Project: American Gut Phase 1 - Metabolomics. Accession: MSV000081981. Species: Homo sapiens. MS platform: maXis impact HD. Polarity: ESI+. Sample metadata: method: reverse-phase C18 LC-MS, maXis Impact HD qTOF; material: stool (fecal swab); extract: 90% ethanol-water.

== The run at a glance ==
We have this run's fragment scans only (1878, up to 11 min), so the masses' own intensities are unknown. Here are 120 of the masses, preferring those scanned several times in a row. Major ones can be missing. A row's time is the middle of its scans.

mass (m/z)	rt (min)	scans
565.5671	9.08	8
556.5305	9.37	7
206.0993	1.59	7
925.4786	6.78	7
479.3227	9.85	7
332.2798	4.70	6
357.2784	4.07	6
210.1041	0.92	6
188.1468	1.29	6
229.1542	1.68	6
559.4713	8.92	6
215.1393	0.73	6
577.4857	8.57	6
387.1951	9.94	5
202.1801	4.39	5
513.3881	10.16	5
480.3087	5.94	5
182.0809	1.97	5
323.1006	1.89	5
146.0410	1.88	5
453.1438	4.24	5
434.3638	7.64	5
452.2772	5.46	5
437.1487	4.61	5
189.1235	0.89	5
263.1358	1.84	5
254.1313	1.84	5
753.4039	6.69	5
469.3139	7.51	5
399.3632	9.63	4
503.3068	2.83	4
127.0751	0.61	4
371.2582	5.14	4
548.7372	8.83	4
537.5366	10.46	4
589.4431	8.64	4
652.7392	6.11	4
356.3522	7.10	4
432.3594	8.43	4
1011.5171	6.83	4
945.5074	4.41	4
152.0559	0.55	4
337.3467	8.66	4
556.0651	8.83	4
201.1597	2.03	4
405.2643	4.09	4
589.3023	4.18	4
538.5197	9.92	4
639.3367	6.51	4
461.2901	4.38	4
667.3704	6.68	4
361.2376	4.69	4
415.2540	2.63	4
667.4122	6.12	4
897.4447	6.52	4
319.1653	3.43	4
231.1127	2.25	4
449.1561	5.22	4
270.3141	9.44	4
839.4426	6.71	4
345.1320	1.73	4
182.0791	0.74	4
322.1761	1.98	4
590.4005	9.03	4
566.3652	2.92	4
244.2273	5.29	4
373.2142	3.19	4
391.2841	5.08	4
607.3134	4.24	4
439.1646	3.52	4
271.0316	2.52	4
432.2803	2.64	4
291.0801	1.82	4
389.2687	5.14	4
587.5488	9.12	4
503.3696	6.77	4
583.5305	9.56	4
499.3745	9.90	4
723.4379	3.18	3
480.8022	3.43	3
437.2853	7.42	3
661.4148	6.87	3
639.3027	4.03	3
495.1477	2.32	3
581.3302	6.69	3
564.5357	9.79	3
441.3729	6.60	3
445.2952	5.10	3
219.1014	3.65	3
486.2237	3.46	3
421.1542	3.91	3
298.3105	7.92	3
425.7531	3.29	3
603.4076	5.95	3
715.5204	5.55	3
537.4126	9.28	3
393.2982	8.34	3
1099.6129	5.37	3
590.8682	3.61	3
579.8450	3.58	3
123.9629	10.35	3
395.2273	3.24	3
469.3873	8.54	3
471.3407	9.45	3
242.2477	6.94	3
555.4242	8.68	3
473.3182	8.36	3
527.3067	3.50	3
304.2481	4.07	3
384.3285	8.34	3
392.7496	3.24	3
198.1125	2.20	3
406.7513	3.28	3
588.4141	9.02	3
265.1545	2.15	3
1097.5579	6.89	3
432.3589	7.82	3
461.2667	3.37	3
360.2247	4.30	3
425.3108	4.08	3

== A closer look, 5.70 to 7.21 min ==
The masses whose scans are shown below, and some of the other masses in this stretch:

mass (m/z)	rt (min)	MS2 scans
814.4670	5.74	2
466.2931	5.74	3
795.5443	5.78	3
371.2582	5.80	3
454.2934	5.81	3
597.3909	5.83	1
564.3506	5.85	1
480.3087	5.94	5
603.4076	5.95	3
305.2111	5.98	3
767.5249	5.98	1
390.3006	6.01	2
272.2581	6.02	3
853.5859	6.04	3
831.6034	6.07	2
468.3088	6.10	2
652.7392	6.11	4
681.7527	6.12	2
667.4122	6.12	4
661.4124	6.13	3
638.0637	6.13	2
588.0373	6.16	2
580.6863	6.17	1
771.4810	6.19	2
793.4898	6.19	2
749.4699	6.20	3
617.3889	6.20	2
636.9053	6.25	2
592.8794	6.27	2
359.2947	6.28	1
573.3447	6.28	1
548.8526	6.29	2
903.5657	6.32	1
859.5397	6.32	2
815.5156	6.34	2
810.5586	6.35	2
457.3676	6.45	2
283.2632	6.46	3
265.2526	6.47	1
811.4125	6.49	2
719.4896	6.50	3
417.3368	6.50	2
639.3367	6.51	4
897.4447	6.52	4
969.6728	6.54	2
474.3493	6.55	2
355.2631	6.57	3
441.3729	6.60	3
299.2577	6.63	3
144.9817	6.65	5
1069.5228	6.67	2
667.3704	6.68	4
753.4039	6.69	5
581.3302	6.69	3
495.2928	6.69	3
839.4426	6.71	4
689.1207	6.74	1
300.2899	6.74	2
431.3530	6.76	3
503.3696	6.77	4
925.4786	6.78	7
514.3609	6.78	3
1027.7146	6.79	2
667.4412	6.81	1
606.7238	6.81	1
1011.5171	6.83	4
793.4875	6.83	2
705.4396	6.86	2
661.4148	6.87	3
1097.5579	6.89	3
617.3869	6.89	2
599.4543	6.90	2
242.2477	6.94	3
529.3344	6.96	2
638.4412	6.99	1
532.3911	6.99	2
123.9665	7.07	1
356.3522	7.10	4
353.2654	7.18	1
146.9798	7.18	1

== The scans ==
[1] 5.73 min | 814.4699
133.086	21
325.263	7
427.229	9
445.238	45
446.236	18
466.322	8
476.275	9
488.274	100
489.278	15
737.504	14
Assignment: No annotation.

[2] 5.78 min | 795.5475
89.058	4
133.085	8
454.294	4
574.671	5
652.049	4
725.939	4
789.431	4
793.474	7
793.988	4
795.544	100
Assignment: Ion formula probably C39H80NaO14+. Another ion of the same compound would help confirm this.

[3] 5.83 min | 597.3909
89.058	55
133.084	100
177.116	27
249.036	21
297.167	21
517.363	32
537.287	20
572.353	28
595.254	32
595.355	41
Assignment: No annotation.

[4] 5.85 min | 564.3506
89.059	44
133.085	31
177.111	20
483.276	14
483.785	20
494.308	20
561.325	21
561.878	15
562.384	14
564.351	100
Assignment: Low-mass fragments fit 89.059 C4H9O2+. Commonly read as 89.059 (polyethylene glycol unit), though other structures fit.

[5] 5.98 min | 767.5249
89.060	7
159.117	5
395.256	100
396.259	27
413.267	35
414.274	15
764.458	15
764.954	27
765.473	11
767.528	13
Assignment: Ion formula probably C48H72NaO6+. This scan alone may not settle the call.
Peaks:
- m/z 767.528 C48H72NaO6+ precursor
- m/z 413.267 C26H37O4+
- m/z 159.117 C12H15+

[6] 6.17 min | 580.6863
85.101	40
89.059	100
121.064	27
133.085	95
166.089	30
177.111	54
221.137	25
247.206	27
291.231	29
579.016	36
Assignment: Low-mass fragments fit 133.085 C6H13O3+, 121.064 C8H9O+, 89.059 C4H9O2+, 85.101 C6H13+. Commonly read as 133.085 (polyethylene glycol unit), 89.059 (polyethylene glycol unit), though other structures fit.

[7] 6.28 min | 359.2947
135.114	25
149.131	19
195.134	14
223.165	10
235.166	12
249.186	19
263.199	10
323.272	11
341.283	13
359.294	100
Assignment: The ion is C24H39O2+.

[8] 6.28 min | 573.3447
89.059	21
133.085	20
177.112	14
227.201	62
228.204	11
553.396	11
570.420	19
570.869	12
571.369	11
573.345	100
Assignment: Low-mass fragments fit 133.085 C6H13O3+, 89.059 C4H9O2+. Commonly read as 133.085 (polyethylene glycol unit), 89.059 (polyethylene glycol unit), though other structures fit.

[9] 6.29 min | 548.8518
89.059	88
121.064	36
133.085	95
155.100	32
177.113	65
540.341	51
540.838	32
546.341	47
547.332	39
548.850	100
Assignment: Low-mass fragments fit 89.059 C4H9O2+. Commonly read as 89.059 (polyethylene glycol unit), though other structures fit.

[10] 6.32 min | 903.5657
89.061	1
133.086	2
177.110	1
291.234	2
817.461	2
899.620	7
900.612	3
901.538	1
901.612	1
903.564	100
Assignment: Ion formula probably C45H84NaO16+. Another ion of the same compound would help confirm this.

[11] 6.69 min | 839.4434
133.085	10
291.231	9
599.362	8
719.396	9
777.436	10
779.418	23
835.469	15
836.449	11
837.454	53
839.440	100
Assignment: Ion formula probably C41H68NaO16+. This scan alone may not settle the call.

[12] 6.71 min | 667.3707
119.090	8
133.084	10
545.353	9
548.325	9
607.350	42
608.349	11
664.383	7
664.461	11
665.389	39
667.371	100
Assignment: Losses from the precursor: C2H4O2 to 607.350.

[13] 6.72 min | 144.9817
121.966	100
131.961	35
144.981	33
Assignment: Reads as inorganic or metal-containing ion.

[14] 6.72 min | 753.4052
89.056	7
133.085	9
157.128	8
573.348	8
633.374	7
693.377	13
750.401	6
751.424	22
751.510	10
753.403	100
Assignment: Low-mass fragments fit 133.085 C6H13O3+. Commonly read as 133.085 (polyethylene glycol unit), though other structures fit.

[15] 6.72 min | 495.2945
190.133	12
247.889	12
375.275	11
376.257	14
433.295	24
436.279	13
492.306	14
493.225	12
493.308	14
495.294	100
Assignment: Ion formula probably C25H44NaO8+. This scan alone may not settle the call.

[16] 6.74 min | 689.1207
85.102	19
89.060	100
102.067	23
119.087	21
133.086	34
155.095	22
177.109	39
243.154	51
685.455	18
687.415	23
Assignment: Low-mass fragments fit 133.086 C6H13O3+, 89.060 C4H9O2+, 85.102 C6H13+. Commonly read as 133.086 (polyethylene glycol unit), 89.060 (polyethylene glycol unit), though other structures fit.

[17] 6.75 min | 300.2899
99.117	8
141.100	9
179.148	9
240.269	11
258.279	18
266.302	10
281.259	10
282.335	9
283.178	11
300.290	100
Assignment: The ion is C18H38NO2+.

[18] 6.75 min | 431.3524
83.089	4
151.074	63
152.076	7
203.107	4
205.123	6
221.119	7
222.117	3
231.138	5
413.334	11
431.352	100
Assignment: The ion is C28H47O3+. This scan alone may not settle the call.
Peaks:
- m/z 431.352 C28H47O3+ precursor
- m/z 151.074 C9H11O2+

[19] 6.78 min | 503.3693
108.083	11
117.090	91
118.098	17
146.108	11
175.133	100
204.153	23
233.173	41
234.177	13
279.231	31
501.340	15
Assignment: Low-mass fragments fit 118.098 C4H12N3O+.

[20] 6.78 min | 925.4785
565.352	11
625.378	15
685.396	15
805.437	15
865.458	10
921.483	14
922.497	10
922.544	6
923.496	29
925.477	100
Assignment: Ion formula probably C45H74NaO18+. This scan alone may not settle the call.

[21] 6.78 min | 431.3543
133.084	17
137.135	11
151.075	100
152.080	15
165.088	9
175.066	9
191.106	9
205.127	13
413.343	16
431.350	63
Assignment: Tentative formulas, best first: C25H51O3S+ 0.15. Losses from the precursor: H2O to 413.343. Low-mass fragments fit 151.075 C9H11O2+.

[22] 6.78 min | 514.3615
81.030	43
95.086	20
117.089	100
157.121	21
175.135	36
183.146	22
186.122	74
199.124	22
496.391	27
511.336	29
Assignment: Low-mass fragments fit 95.086 C7H11+.

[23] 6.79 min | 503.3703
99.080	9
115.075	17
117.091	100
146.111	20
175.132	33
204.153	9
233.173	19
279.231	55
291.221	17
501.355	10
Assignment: Ion formula probably C31H51O5+. This scan alone may not settle the call.
Peaks:
- m/z 279.231 C18H31O2+
- m/z 233.173 C12H25O4+
- m/z 175.132 C9H19O3+
- m/z 117.091 C6H13O2+
- m/z 115.075 C6H11O2+
- m/z 99.080 C6H11O+

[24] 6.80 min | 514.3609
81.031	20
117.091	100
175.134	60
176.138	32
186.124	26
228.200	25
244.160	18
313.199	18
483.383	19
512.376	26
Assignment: Low-mass fragments fit 117.091 C6H13O2+.

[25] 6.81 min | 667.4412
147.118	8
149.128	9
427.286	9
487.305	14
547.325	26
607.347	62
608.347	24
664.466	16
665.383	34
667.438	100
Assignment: Unassigned.

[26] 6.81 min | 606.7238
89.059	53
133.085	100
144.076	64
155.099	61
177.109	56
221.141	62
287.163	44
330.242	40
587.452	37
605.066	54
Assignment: Low-mass fragments fit 144.076 C5H10N3O2+, 89.059 C4H9O2+. Commonly read as 89.059 (polyethylene glycol unit), though other structures fit.

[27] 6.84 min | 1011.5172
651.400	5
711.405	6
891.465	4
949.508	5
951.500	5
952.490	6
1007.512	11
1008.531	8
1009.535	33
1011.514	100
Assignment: Ion formula probably C49H80NaO20+. This scan alone may not settle the call.

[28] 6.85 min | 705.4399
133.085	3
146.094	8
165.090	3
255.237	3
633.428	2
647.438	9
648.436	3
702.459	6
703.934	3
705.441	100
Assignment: The ion is C34H66NaO13+. This scan alone may not settle the call.

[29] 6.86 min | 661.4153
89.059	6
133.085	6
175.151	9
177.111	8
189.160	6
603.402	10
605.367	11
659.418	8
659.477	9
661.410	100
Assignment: The ion is C32H62NaO12+. This scan alone may not settle the call.

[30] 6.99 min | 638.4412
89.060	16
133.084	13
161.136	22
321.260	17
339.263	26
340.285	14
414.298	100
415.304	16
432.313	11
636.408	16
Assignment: C39H60NO6+; most likely C39H59NO6 as [M+H]+. No structure assigned. This scan alone may not settle the call.
Peaks:
- m/z 414.298 C26H40NO3+
- m/z 340.285 C20H38NO3+

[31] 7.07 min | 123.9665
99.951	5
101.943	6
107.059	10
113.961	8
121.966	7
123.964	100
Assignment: Reads as inorganic or metal-containing ion.

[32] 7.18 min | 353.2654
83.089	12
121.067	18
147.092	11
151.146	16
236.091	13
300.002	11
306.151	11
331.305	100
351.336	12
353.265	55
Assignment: The ion is C19H38NaO4+. Another ion of the same compound would help confirm this. Much of the strong signal is not assigned to this ion.

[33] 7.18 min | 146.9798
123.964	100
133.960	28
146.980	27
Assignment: Reads as inorganic or metal-containing ion.

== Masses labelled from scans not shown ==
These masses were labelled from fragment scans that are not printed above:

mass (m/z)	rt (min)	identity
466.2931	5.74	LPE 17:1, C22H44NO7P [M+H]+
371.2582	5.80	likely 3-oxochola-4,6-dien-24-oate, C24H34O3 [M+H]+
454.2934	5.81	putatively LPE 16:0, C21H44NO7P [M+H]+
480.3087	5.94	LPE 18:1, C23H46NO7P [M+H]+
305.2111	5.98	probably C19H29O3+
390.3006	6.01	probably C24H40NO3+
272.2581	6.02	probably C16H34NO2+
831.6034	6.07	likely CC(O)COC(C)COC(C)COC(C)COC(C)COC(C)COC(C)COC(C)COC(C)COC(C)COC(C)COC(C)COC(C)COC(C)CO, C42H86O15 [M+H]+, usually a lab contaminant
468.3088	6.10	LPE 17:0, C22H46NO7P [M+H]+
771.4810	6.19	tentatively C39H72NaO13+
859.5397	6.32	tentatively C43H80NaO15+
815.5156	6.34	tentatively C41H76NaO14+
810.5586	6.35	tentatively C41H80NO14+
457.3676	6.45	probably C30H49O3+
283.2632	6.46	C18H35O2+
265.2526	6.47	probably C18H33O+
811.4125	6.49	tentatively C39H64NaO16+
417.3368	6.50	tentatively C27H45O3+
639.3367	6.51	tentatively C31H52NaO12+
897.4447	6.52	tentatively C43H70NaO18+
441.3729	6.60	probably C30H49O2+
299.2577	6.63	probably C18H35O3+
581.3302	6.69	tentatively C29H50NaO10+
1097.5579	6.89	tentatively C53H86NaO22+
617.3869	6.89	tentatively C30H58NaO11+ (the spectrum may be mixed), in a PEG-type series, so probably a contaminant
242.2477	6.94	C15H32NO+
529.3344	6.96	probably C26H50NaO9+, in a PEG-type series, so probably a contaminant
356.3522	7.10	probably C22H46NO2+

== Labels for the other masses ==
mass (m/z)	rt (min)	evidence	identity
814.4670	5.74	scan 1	no label
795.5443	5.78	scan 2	tentatively C39H80NaO14+
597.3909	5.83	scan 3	no label
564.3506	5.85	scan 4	no label
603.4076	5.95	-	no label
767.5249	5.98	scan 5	tentatively C48H72NaO6+
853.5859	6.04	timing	probably [M+Na]+ of the molecule that gives 831.6034 (C42H86O15), usually a lab contaminant
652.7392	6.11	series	probably a PEG-type polymer or detergent, in a series with steps of C2H4O
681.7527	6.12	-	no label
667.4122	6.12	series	probably a PEG-type polymer or detergent, in a series with steps of C2H4O
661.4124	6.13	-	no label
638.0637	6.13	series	probably a PEG-type polymer or detergent, in a series with steps of C2H4O
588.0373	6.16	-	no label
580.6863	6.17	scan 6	no label
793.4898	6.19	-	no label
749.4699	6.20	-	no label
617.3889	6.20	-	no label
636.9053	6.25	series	probably a PEG-type polymer or detergent, in a series with steps of C2H4O
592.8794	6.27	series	probably a PEG-type polymer or detergent, in a series with steps of C2H4O
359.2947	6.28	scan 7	probably C24H39O2+
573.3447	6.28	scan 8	no label
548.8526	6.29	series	probably a PEG-type polymer or detergent, in a series with steps of C2H4O
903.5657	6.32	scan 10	tentatively C45H84NaO16+
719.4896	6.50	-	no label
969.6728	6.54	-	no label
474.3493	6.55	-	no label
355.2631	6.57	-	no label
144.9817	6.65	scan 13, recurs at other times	probably an inorganic or metal-containing ion (perhaps background, or a peak's tail)
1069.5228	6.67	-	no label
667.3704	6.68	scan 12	no label
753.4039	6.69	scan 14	no label
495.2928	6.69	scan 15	tentatively C25H44NaO8+
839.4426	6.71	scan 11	tentatively C41H68NaO16+
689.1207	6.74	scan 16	no label
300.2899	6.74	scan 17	probably C18H38NO2+
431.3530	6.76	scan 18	probably C28H47O3+
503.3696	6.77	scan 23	tentatively C31H51O5+
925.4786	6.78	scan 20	tentatively C45H74NaO18+
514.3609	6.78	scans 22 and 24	no label
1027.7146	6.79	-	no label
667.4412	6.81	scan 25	no label
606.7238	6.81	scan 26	no label
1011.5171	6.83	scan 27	tentatively C49H80NaO20+
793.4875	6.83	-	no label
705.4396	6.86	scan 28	probably C34H66NaO13+, in a PEG-type series, so probably a contaminant
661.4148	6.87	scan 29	probably C32H62NaO12+, in a PEG-type series, so probably a contaminant
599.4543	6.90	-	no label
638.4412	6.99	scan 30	probably C39H59NO6 [M+H]+
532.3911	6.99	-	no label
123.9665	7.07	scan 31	probably an inorganic or metal-containing ion
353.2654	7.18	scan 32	probably C19H38NaO4+ (the spectrum may be mixed)
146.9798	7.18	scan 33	probably an inorganic or metal-containing ion

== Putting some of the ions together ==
- At 6.07 min, 2 masses probably come from one molecule, likely CC(O)COC(C)COC(C)COC(C)COC(C)COC(C)COC(C)COC(C)COC(C)COC(C)COC(C)COC(C)COC(C)COC(C)CO (C42H86O15), usually a lab contaminant: 831.6034 [M+H]+ and 853.5859 [M+Na]+.